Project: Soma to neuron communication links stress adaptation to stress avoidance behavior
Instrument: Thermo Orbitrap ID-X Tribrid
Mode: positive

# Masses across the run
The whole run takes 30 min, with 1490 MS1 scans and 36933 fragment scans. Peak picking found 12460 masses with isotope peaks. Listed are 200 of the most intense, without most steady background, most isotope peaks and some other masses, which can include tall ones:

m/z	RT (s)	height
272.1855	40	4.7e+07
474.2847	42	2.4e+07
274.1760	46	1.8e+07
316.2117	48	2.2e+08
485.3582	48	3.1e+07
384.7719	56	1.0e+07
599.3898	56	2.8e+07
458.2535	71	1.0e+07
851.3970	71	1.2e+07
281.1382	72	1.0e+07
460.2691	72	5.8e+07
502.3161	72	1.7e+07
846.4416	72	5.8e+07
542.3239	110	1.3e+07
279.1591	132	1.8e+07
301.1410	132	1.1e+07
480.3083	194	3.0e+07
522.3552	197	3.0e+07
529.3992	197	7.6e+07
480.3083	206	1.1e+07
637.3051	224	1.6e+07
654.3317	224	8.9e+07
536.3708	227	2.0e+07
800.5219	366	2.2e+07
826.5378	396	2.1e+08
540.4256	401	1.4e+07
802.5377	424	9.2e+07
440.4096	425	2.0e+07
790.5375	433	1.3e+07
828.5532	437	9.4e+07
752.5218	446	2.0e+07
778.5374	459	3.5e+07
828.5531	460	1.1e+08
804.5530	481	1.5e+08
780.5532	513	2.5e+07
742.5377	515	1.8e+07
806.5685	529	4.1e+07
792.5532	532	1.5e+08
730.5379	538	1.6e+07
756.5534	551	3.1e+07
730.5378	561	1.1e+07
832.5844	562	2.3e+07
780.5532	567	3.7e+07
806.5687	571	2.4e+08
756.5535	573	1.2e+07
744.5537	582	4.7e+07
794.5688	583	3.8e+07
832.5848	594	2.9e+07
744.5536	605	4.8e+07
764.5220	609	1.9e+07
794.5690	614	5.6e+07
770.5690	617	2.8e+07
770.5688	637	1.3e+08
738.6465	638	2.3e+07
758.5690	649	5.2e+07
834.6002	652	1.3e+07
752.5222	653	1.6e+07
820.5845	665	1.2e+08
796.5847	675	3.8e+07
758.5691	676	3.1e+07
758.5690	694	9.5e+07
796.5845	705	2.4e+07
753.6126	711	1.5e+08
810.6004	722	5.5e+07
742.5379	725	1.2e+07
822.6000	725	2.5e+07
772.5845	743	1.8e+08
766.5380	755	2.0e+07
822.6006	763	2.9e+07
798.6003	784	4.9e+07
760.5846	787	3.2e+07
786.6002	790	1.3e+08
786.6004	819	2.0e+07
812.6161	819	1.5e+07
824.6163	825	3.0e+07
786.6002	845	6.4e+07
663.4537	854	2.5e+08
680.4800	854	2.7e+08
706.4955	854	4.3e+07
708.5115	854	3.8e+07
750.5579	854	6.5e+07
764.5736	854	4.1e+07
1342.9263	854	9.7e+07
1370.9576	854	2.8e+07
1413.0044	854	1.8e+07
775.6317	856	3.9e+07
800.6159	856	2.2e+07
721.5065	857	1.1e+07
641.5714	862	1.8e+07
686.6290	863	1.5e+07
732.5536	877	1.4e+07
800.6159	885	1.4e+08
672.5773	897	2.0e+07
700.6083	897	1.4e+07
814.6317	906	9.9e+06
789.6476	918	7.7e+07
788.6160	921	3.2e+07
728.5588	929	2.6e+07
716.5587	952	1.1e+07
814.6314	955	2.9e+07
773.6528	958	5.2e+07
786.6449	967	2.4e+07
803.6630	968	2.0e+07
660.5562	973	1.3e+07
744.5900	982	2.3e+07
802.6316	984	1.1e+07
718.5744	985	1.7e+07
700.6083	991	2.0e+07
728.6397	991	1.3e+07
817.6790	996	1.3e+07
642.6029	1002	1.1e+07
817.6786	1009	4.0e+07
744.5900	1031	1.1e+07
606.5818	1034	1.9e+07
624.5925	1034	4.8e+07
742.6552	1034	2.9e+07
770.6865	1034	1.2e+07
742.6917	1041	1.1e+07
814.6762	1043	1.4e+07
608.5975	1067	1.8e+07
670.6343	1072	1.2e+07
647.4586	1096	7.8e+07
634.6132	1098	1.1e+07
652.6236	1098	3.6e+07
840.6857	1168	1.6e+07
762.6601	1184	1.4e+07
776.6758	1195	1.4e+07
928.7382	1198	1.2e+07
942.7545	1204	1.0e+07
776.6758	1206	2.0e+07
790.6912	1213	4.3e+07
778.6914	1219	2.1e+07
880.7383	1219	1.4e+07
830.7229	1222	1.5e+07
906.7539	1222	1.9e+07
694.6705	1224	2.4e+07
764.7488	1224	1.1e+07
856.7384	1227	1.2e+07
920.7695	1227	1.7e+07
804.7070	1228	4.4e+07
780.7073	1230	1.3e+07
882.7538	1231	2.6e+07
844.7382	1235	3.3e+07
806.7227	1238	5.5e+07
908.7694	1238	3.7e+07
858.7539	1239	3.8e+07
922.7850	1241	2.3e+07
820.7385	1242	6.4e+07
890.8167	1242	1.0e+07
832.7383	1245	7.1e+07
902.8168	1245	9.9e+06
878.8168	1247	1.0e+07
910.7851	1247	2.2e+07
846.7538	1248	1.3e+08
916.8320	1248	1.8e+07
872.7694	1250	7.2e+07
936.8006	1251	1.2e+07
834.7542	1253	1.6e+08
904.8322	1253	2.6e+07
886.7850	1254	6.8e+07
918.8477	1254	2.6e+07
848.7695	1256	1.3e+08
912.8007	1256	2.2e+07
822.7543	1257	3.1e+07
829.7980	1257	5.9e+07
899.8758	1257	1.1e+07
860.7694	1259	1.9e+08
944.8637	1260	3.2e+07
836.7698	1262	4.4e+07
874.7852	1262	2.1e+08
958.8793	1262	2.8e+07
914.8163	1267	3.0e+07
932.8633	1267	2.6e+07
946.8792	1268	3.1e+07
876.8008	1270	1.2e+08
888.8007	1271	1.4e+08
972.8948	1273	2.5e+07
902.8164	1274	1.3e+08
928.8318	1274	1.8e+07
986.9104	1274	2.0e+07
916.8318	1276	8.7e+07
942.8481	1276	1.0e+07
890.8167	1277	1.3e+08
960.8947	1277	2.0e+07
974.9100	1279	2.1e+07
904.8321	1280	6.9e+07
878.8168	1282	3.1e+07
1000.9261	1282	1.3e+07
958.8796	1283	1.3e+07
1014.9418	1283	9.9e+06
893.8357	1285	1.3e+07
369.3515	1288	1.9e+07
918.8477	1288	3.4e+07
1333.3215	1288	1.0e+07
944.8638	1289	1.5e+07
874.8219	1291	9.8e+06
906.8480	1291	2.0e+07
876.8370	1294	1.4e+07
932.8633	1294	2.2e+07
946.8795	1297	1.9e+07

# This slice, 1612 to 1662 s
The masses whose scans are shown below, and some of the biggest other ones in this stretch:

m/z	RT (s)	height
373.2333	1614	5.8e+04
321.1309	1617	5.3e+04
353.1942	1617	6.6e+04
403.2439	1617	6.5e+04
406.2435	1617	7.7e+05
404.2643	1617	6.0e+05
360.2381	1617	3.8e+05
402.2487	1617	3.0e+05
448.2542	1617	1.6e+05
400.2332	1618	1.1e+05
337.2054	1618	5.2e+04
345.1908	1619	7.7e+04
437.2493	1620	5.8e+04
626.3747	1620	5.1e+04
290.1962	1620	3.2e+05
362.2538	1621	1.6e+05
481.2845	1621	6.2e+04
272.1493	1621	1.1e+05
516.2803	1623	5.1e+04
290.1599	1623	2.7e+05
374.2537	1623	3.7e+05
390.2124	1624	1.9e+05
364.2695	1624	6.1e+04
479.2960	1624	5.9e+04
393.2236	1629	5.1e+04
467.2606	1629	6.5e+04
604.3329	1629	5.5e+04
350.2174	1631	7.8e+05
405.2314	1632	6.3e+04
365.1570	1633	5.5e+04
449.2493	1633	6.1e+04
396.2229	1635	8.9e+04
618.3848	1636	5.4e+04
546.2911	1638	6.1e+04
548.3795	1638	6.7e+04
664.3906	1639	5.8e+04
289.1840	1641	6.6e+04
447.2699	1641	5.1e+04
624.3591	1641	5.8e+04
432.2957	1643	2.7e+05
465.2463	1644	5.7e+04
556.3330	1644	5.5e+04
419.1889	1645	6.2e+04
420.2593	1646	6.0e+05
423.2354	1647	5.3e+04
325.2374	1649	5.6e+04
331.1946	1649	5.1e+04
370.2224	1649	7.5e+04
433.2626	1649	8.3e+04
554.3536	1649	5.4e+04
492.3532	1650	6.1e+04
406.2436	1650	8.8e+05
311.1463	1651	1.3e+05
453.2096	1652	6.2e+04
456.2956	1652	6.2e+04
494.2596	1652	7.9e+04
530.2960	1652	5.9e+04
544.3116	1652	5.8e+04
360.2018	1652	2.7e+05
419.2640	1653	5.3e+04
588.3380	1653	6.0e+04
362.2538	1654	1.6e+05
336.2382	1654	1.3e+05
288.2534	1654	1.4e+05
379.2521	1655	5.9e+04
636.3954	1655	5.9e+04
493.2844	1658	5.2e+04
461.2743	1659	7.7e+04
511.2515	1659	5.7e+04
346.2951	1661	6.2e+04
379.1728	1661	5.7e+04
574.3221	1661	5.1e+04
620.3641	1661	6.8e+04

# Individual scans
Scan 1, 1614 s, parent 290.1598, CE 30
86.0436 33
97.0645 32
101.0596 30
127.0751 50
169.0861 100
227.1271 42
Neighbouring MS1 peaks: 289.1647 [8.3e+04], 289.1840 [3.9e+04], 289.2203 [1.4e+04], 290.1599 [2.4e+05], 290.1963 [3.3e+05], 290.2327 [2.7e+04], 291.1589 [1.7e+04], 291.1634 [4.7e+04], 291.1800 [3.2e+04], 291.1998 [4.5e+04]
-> Ion formula C13H24NO6+; adduct and structure open.
Peak assignments:
- 97.0645 C6H9O+
- 101.0596 C5H9O2+
- 127.0751 C7H11O2+
- 169.0861 C9H13O3+
- 227.1271 C12H19O4+ loss of CH5NO2

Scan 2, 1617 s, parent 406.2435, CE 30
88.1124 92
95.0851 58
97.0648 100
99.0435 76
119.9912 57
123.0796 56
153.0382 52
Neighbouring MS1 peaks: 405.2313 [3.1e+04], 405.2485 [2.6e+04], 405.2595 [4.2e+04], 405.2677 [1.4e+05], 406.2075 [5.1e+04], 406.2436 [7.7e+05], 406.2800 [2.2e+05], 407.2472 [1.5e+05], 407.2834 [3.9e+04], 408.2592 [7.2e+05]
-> Best ion formula, uncertain: C19H36NO8+. A better scan would help confirm this.
Structure candidates for C19H32O8 [M+NH4]+, most likely first:
- C=CC(=O)OCCOCC(CC)(COCCOC)COCCOC(=O)C=C, p=0.21
- none of these, p=0.79
Peak assignments:
- 88.1124 C5H14N+
- 95.0851 C7H11+
- 97.0648 C6H9O+
- 99.0435 C5H7O2+
- 123.0796 C8H11O+
- 153.0382 C4H9O6+

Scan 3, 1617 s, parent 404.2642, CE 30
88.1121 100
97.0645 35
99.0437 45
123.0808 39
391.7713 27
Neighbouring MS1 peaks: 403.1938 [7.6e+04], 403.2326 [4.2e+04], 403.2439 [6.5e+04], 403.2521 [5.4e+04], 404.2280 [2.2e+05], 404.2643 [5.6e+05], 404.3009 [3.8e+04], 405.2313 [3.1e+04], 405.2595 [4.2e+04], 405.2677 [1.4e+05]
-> Best ion formula, uncertain: C20H38NO7+.
Peak assignments:
- 88.1121 C5H14N+
- 97.0645 C6H9O+
- 99.0437 C5H7O2+
- 123.0808 C8H11O+

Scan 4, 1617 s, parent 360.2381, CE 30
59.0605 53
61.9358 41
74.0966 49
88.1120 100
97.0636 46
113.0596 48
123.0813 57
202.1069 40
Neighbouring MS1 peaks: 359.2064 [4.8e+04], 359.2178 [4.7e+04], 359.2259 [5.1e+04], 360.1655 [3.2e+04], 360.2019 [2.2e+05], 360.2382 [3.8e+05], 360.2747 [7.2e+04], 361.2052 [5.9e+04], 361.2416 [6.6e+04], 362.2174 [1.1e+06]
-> Best ion formula, uncertain: C18H34NO6+. A better scan would help confirm this.
Peak assignments:
- 74.0966 C4H12N+
- 88.1120 C5H14N+
- 113.0596 C6H9O2+
- 202.1069 C9H16NO4+

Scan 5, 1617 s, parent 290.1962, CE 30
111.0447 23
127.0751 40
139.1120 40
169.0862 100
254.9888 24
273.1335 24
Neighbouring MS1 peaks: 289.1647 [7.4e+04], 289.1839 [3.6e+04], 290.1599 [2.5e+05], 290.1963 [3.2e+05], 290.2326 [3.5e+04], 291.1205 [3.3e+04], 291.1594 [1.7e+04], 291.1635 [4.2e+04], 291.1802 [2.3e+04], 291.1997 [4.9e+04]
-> Best ion formula, uncertain: C14H28NO5+. A better scan would help confirm this. Much of the strong signal is not assigned to this ion.

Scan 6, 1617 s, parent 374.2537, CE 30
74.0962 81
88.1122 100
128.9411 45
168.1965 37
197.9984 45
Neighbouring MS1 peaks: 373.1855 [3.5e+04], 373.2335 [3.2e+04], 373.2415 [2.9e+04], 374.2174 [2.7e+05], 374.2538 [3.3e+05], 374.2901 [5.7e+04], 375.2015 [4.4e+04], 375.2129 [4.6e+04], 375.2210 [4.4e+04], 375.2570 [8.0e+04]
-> Best ion formula, uncertain: C19H36NO6+. A better scan would help confirm this. The spectrum may be mixed.
Peak assignments:
- 74.0962 C4H12N+
- 88.1122 C5H14N+

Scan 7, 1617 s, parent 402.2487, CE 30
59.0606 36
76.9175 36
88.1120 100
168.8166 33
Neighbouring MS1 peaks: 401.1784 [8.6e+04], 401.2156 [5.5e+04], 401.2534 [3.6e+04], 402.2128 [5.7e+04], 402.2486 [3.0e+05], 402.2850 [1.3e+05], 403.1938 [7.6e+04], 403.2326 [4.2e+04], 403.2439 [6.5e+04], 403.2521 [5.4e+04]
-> Best ion formula, uncertain: C20H36NO7+. This ion alone may not settle the call. Much of the strong signal is not assigned to this ion.

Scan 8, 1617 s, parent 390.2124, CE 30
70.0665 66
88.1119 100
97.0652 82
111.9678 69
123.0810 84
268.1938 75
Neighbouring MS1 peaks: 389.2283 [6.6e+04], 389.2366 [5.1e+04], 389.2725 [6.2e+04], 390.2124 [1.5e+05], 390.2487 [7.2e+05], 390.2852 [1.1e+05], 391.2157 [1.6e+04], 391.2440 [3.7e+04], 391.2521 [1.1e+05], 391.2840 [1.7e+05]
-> Best ion formula, uncertain: C18H32NO8+. A better scan would help confirm this. The spectrum may be mixed.
Peak assignments:
- 88.1119 C5H14N+
- 97.0652 C6H9O+
- 123.0810 C8H11O+

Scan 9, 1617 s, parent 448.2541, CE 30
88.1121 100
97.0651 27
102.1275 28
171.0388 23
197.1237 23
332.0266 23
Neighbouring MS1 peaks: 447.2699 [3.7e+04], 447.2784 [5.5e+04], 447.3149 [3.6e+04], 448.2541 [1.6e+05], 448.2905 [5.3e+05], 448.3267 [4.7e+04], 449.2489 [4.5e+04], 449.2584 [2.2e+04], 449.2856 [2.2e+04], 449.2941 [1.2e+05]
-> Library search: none. Formula: undetermined. Low-mass fragments fit 102.1275 C6H16N+, 97.0651 C6H9O+, 88.1121 C5H14N+. The spectrum may be mixed.

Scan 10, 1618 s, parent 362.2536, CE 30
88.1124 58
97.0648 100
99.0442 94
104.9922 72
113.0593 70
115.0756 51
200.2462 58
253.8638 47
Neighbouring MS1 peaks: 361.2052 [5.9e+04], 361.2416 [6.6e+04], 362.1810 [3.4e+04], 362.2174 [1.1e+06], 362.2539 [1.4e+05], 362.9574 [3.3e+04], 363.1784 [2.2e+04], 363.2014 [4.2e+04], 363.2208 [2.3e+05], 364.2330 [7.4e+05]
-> Best ion formula, uncertain: C18H36NO6+. The spectrum may be mixed.
Peak assignments:
- 88.1124 C5H14N+
- 97.0648 C6H9O+
- 99.0442 C5H7O2+
- 113.0593 C6H9O2+
- 115.0756 C6H11O2+

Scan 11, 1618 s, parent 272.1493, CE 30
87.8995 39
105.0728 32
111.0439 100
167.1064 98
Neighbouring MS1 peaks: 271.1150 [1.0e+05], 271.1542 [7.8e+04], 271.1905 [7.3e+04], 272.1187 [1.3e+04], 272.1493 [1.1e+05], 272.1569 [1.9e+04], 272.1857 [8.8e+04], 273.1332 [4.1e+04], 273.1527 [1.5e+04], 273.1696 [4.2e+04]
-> Best ion formula, uncertain: C13H22NO5+. A better scan would help confirm this. The spectrum may be mixed.
Peak assignments:
- 111.0439 C6H7O2+
- 167.1064 C10H15O2+

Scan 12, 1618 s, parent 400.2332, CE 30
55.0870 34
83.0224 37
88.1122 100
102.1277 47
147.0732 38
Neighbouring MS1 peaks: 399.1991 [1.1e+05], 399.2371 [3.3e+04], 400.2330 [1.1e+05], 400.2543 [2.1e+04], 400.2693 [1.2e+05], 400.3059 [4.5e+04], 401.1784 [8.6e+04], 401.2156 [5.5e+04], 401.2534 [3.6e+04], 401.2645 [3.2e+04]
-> Best ion formula, uncertain: C20H34NO7+. A better scan would help confirm this. The spectrum may be mixed.
Structure candidates for C20H33NO7 [M+H]+, most likely first:
- candoxatrilat, COCCOCC(CC1(C(=O)NC2CCC(C(=O)O)CC2)CCCC1)C(=O)O, p=0.19
- none of these, p=0.81
Peak assignments:
- 88.1122 C5H14N+
- 102.1277 C6H16N+

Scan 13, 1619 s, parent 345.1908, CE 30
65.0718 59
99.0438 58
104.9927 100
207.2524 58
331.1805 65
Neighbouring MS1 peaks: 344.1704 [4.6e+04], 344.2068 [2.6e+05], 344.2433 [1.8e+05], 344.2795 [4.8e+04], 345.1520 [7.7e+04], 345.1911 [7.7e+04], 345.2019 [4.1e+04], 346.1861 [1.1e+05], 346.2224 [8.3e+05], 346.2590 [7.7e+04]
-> Best ion formula, uncertain: C17H29O7+. This ion alone may not settle the call. Much of the strong signal is not assigned to this ion. The spectrum may be mixed.

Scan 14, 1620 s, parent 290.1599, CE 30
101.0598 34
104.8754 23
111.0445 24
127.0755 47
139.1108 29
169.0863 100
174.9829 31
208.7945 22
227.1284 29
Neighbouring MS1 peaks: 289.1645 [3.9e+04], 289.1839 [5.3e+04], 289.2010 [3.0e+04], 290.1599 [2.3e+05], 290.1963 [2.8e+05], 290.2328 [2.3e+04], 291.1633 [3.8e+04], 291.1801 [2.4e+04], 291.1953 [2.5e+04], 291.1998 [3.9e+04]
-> Ion formula C13H24NO6+; adduct and structure open.
Peak assignments:
- 101.0598 C5H9O2+
- 111.0445 C6H7O2+
- 127.0755 C7H11O2+
- 139.1108 C9H15O+
- 169.0863 C9H13O3+

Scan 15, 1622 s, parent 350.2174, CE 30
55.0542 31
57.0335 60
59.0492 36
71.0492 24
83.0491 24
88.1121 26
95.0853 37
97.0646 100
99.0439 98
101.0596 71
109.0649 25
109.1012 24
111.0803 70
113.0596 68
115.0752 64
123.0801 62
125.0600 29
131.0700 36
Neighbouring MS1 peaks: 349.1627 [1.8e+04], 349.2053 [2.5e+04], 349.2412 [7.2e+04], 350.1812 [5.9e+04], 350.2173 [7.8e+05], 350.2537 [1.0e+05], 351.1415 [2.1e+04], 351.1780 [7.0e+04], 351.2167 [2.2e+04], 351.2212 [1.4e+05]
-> Ion formula C16H32NO7+; adduct and structure open.
Peak assignments:
- 55.0542 C4H7+
- 57.0335 C3H5O+
- 59.0492 C3H7O+
- 71.0492 C4H7O+
- 83.0491 C5H7O+
- 95.0853 C7H11+
- 97.0646 C6H9O+
- 99.0439 C5H7O2+
- 101.0596 C5H9O2+
- 109.0649 C7H9O+
- 109.1012 C8H13+
- 111.0803 C7H11O+
- 113.0596 C6H9O2+
- 115.0752 C6H11O2+
- 123.0801 C8H11O+
- 125.0600 C7H9O2+
- 131.0700 C6H11O3+

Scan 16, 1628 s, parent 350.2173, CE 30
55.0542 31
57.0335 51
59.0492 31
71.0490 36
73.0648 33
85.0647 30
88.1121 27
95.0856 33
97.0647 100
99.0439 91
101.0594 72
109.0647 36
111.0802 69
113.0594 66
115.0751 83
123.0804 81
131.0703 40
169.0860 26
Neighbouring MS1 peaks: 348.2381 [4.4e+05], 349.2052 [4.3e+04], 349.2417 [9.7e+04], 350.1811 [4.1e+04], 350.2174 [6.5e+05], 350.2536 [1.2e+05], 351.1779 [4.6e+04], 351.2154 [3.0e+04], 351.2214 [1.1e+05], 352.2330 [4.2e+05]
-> Ion formula C16H32NO7+; adduct and structure open.
Peak assignments:
- 55.0542 C4H7+
- 57.0335 C3H5O+
- 59.0492 C3H7O+
- 71.0490 C4H7O+
- 73.0648 C4H9O+
- 85.0647 C5H9O+
- 95.0856 C7H11+
- 97.0647 C6H9O+
- 99.0439 C5H7O2+
- 101.0594 C5H9O2+
- 109.0647 C7H9O+
- 111.0802 C7H11O+
- 113.0594 C6H9O2+
- 115.0751 C6H11O2+
- 123.0804 C8H11O+
- 131.0703 C6H11O3+
- 169.0860 C9H13O3+

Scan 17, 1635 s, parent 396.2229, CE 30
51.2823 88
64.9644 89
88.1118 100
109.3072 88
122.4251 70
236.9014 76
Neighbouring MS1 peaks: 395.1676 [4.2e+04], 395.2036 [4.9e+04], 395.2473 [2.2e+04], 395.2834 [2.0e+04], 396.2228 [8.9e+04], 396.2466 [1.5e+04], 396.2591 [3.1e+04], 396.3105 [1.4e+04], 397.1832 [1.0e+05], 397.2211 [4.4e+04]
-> Best ion formula, uncertain: C17H34NO9+. This ion alone may not settle the call. Much of the strong signal is not assigned to this ion.

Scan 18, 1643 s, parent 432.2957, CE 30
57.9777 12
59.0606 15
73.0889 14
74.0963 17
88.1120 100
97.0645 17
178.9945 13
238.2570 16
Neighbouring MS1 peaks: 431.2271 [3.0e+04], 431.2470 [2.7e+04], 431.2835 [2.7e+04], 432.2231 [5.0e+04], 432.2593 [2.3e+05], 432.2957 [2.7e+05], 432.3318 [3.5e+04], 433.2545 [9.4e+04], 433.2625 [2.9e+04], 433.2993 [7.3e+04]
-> Best ion formula, uncertain: C22H42NO7+. A better scan would help confirm this. The spectrum may be mixed.
Peak assignments:
- 74.0963 C4H12N+
- 88.1120 C5H14N+
- 97.0645 C6H9O+

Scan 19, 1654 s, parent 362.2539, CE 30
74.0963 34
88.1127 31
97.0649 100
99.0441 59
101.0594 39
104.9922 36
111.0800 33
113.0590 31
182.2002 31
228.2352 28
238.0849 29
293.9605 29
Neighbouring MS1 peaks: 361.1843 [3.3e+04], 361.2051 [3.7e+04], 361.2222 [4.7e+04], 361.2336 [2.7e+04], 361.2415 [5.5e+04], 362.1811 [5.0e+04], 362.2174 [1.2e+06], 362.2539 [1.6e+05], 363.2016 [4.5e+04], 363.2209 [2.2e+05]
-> Best ion formula, uncertain: C18H36NO6+. A better scan would help confirm this. The spectrum may be mixed.
Peak assignments:
- 74.0963 C4H12N+
- 88.1127 C5H14N+
- 97.0649 C6H9O+
- 99.0441 C5H7O2+
- 101.0594 C5H9O2+
- 111.0800 C7H11O+
- 113.0590 C6H9O2+

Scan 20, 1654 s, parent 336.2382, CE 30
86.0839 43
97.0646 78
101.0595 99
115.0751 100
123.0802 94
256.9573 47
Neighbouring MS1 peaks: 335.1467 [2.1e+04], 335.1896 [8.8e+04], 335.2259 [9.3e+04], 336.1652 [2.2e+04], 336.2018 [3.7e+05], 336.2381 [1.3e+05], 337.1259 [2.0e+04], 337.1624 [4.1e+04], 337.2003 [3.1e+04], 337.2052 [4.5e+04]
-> Best ion formula, uncertain: C16H34NO6+. The spectrum may be mixed.
Peak assignments:
- 97.0646 C6H9O+
- 101.0595 C5H9O2+
- 115.0751 C6H11O2+
- 123.0802 C8H11O+

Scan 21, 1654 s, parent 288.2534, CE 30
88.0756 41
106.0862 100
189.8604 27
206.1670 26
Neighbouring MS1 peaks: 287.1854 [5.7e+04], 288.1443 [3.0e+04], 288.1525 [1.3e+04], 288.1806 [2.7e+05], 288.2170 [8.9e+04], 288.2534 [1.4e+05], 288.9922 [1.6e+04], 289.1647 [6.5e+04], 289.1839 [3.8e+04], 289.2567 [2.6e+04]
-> [M+H]+ of C16H33NO3; a weak lead is Lauryl diethanolamide, CCCCCCCCCCCC(=O)N(CCO)CCO or something close to it. The spectrum may be mixed.
Structure candidates for C16H33NO3 [M+H]+, most likely first:
- Lauryl diethanolamide, CCCCCCCCCCCC(=O)N(CCO)CCO, p=0.32
- none of these, p=0.68
Peak assignments:
- 88.0756 C4H10NO+
- 106.0862 C4H12NO2+
- 206.1670 C14H22O+•

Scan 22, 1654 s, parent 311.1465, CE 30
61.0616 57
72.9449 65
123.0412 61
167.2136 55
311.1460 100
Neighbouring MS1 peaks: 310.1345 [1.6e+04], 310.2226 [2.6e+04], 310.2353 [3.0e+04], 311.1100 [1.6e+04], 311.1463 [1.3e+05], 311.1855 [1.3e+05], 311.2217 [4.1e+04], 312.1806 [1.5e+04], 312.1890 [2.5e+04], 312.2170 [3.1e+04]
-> Best ion formula, uncertain: C14H24NaO6+. This ion alone may not settle the call. Much of the strong signal is not assigned to this ion. The spectrum may be mixed.

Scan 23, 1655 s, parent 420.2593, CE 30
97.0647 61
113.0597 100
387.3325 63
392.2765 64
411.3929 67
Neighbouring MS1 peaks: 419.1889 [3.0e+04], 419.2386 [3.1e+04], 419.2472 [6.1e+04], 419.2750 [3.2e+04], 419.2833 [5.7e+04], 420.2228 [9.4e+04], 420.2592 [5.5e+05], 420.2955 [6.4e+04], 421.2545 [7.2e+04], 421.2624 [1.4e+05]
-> Best ion formula, uncertain: C20H38NO8+. A better scan would help confirm this. Much of the strong signal is not assigned to this ion.

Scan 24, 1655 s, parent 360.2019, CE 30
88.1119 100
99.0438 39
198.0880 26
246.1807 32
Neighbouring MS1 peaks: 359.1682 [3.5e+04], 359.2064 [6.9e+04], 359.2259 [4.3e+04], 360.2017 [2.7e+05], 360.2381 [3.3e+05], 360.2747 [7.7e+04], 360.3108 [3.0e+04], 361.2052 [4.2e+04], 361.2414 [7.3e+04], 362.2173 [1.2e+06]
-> Best ion formula, uncertain: C17H30NO7+. A better scan would help confirm this. The spectrum may be mixed.
Peak assignments:
- 88.1119 C5H14N+
- 99.0438 C5H7O2+
- 198.0880 C10H14O4+•

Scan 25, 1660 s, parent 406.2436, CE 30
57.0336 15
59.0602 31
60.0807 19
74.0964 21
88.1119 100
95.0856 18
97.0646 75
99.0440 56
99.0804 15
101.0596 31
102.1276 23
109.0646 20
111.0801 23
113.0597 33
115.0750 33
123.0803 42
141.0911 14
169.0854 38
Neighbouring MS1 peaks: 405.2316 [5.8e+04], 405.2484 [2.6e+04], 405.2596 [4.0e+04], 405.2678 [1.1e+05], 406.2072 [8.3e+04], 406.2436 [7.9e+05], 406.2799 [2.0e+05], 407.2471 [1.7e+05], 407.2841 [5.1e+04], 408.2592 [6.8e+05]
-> Best ion formula, uncertain: C19H36NO8+.
Peak assignments:
- 57.0336 C3H5O+
- 95.0856 C7H11+
- 97.0646 C6H9O+
- 99.0440 C5H7O2+
- 99.0804 C6H11O+
- 101.0596 C5H9O2+
- 109.0646 C7H9O+
- 111.0801 C7H11O+
- 113.0597 C6H9O2+
- 115.0750 C6H11O2+
- 123.0803 C8H11O+
- 141.0911 C8H13O2+
- 169.0854 C9H13O3+

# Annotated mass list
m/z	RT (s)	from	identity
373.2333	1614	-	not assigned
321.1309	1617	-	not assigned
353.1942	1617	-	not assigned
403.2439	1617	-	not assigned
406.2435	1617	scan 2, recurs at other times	tentatively C19H36NO8+ (perhaps background, or a peak's tail)
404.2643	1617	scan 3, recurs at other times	tentatively C20H38NO7+ (perhaps background, or a peak's tail)
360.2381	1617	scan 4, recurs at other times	tentatively C18H34NO6+ (perhaps background, or a peak's tail)
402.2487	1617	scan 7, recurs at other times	tentatively C20H36NO7+ (the spectrum may be mixed) (perhaps background, or a peak's tail)
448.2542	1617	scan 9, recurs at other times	not assigned (perhaps background, or a peak's tail)
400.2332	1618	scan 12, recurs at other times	tentatively C20H34NO7+ (the spectrum may be mixed) (perhaps background, or a peak's tail)
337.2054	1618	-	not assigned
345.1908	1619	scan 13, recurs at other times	tentatively C17H29O7+ (the spectrum may be mixed) (perhaps background, or a peak's tail)
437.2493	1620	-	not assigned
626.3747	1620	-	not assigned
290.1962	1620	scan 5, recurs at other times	tentatively C14H28NO5+ (the spectrum may be mixed) (perhaps background, or a peak's tail)
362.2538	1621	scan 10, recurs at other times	tentatively C18H36NO6+ (the spectrum may be mixed) (perhaps background, or a peak's tail)
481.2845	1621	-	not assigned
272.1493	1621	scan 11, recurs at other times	tentatively C13H22NO5+ (the spectrum may be mixed) (perhaps background, or a peak's tail)
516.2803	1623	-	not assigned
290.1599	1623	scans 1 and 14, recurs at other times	C13H24NO6+ (perhaps background, or a peak's tail)
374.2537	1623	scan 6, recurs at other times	tentatively C19H36NO6+ (the spectrum may be mixed) (perhaps background, or a peak's tail)
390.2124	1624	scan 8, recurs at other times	tentatively C18H32NO8+ (the spectrum may be mixed) (perhaps background, or a peak's tail)
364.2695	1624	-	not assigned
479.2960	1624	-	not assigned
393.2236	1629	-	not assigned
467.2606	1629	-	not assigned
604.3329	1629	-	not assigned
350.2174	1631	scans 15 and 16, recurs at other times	C16H32NO7+ (perhaps background, or a peak's tail)
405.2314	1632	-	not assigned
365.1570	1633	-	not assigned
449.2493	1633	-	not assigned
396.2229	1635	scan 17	tentatively C17H34NO9+ (the spectrum may be mixed)
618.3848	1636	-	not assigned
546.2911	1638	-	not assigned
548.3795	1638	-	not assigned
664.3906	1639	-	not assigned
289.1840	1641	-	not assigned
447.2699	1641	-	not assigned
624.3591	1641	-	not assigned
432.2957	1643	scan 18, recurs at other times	tentatively C22H42NO7+ (the spectrum may be mixed) (perhaps background, or a peak's tail)
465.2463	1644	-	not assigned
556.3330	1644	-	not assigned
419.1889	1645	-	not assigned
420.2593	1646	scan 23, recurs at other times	tentatively C20H38NO8+ (the spectrum may be mixed) (perhaps background, or a peak's tail)
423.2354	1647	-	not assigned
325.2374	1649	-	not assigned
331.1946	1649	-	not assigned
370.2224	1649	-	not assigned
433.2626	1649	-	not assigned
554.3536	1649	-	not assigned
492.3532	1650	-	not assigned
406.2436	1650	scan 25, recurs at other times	tentatively C19H36NO8+ (perhaps background, or a peak's tail)
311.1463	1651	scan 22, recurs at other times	tentatively C14H24NaO6+ (the spectrum may be mixed) (perhaps background, or a peak's tail)
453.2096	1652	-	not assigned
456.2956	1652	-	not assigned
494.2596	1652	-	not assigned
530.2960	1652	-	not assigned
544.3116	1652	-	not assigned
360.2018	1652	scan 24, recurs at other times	tentatively C17H30NO7+ (the spectrum may be mixed) (perhaps background, or a peak's tail)
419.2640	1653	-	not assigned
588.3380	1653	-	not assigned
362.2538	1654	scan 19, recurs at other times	tentatively C18H36NO6+ (the spectrum may be mixed) (perhaps background, or a peak's tail)
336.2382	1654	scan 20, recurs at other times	tentatively C16H34NO6+ (the spectrum may be mixed) (perhaps background, or a peak's tail)
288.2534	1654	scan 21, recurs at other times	tentatively Lauryl diethanolamide or an isomer, C16H33NO3 [M+H]+ (the spectrum may be mixed), usually a lab contaminant (perhaps background, or a peak's tail)
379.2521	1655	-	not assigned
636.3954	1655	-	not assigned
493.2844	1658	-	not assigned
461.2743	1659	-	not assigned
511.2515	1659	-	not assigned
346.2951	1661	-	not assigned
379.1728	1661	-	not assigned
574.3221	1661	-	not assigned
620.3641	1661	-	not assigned